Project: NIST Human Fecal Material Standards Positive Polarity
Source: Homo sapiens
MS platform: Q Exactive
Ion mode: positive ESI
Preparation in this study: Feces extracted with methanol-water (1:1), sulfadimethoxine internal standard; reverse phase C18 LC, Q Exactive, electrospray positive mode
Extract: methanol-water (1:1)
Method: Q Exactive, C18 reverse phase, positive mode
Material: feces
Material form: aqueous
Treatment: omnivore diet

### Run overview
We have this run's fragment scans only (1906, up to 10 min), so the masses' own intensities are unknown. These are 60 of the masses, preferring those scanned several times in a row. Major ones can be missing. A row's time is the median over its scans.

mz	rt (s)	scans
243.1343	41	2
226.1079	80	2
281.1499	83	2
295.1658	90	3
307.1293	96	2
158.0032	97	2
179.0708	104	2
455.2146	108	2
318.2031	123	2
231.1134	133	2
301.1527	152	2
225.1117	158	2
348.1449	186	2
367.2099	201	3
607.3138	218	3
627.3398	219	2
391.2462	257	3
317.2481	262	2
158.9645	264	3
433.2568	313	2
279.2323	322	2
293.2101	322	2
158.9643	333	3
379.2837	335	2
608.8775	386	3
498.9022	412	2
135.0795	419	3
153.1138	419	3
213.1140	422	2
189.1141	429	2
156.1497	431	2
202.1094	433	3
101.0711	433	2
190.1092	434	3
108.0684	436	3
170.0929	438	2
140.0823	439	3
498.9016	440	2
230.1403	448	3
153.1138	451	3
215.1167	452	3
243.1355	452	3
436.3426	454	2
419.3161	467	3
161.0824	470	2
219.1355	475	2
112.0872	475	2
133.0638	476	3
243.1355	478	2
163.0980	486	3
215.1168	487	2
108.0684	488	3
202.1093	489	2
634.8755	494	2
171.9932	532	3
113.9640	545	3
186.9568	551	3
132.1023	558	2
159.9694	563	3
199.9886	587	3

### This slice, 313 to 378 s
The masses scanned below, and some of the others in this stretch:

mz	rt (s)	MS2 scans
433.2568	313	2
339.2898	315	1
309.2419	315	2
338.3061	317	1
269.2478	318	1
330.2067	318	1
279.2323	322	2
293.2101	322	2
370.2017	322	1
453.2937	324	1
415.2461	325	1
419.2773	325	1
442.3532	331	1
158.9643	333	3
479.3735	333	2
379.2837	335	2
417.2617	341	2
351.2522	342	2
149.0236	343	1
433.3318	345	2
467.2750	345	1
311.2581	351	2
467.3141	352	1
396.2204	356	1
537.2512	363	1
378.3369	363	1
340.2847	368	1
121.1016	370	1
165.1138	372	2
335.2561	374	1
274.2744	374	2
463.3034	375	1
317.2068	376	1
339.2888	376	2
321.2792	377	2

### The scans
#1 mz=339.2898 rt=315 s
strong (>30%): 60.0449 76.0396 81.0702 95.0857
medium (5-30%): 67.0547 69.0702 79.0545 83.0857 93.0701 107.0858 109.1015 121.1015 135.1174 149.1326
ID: Fragment formulas: 95.0857 C7H11+, 81.0702 C6H9+. Ion C21H39O3+, likely [M+H]+ of C21H38O3; structure open.

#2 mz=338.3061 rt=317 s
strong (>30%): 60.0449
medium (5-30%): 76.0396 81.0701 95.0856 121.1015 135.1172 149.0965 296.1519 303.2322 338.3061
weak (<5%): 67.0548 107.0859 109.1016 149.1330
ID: Composition C21H40NO2+; not identified further.

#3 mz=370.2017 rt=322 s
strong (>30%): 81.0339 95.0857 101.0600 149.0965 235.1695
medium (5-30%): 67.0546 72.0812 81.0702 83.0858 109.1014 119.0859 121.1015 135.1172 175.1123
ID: Formula candidates: C22H28NO4+, score 0.89. If C22H28NO4+: assigned ions: 235.1695 C15H23O2+, 149.0965 C10H13O+, 101.0600 C5H9O2+, 95.0857 C7H11+, 81.0339 C5H5O+, 67.0546 C5H7+.

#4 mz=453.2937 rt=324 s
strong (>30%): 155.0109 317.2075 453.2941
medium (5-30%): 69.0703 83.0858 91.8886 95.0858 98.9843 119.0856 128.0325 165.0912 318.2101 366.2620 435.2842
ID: Fragment formulas: 366.2620 C19H37NNaO4+, 317.2075 C15H29N2O5+, 128.0325 C3H7NNaO3+. Ion C22H42N2NaO6+, likely [M+Na]+ of C22H42N2O6; structure open.
Ranked candidates for C22H42N2O6 [M+Na]+:
  0.05 N-3-hydroxy-13-methyl-hexadecanoyl glycyl-serine, CC(C)CCCCCCCCCCCC(O)CC(=O)NCC(=O)NC(CO)C(=O)O
  0.04 CCCCCCCCCCCCCCCC(=O)NC(CO)C(=O)NC(CO)C(=O)O (in silico)
  0.03 CCCC(C)CCCCCCCCCC(O)CC(=O)NCC(=O)NC(CO)C(=O)O
  0.88 none of these

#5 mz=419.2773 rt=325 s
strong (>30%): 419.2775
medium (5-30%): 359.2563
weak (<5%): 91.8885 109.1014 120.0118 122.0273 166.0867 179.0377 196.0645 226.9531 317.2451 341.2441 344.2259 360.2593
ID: Ion C23H40NaO5+, likely [M+Na]+ of C23H40O5; structure open.

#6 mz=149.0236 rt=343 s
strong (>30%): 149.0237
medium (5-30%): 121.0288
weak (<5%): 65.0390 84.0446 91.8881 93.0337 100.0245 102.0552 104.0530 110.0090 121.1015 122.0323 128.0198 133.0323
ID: Peaks explained: 121.0288 C7H5O2+, 93.0337 C6H5O+, 65.0390 C5H5+. Composition C8H5O3+; not identified further.

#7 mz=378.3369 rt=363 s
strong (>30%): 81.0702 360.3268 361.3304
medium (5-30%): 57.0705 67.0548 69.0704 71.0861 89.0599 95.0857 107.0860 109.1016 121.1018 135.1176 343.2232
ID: Composition C24H44NO2+; not identified further.

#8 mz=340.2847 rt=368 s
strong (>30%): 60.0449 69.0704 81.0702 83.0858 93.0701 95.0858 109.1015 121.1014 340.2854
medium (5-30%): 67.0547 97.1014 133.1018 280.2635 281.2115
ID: Composition C20H38NO3+; not identified further.

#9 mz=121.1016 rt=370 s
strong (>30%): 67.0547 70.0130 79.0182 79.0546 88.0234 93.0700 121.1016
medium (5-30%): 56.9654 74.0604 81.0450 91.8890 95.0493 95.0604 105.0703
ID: Composition C9H13+; not identified further. Much of the strong signal is not assigned to this ion.

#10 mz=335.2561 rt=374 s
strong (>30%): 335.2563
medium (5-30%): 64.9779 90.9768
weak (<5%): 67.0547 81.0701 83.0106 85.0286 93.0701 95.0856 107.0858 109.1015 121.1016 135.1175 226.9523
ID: Fragments: 83.0106 C2H4NaO2+, 81.0701 C6H9+, 67.0547 C5H7+. Best ion formula, uncertain: C19H36NaO3+.

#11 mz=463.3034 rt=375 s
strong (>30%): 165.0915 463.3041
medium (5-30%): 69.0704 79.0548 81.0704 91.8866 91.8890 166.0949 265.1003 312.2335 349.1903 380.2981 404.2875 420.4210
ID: Ion C25H44NaO6+, likely [M+Na]+ of C25H44O6; structure open. This ion alone may not settle the call.

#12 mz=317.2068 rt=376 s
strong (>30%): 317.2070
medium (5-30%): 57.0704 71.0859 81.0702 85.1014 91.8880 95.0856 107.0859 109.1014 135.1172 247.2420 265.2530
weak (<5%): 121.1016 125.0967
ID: Fragments with one fitting formula: 135.1172 C10H15+, 109.1014 C8H13+, 81.0702 C6H9+, 71.0859 C5H11+, 57.0704 C4H9+.

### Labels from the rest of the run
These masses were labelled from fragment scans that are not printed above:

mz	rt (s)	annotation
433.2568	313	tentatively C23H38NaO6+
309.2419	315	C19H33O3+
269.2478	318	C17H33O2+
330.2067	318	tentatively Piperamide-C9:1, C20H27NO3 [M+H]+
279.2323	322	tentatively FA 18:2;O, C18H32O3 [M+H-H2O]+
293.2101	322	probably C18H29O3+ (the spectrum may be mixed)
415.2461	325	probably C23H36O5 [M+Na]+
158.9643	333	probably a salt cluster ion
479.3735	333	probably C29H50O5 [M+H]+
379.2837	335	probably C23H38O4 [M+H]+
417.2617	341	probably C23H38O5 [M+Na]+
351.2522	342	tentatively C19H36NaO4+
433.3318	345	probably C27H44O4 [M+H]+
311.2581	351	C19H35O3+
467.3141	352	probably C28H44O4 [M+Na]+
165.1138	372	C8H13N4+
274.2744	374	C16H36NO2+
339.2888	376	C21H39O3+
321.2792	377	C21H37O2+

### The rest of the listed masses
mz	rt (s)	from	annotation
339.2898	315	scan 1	probably C21H38O3 [M+H]+
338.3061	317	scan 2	C21H40NO2+
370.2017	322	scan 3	unknown
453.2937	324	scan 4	probably C22H42N2O6 [M+Na]+
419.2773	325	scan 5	probably C23H40O5 [M+Na]+
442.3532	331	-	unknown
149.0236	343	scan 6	C8H5O3+
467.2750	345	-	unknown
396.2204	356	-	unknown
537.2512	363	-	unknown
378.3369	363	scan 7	C24H44NO2+
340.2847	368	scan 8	C20H38NO3+
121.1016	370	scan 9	probably C9H13+ (the spectrum may be mixed)
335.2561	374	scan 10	tentatively C19H36NaO3+
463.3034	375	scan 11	probably C25H44O6 [M+Na]+
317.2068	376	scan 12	unknown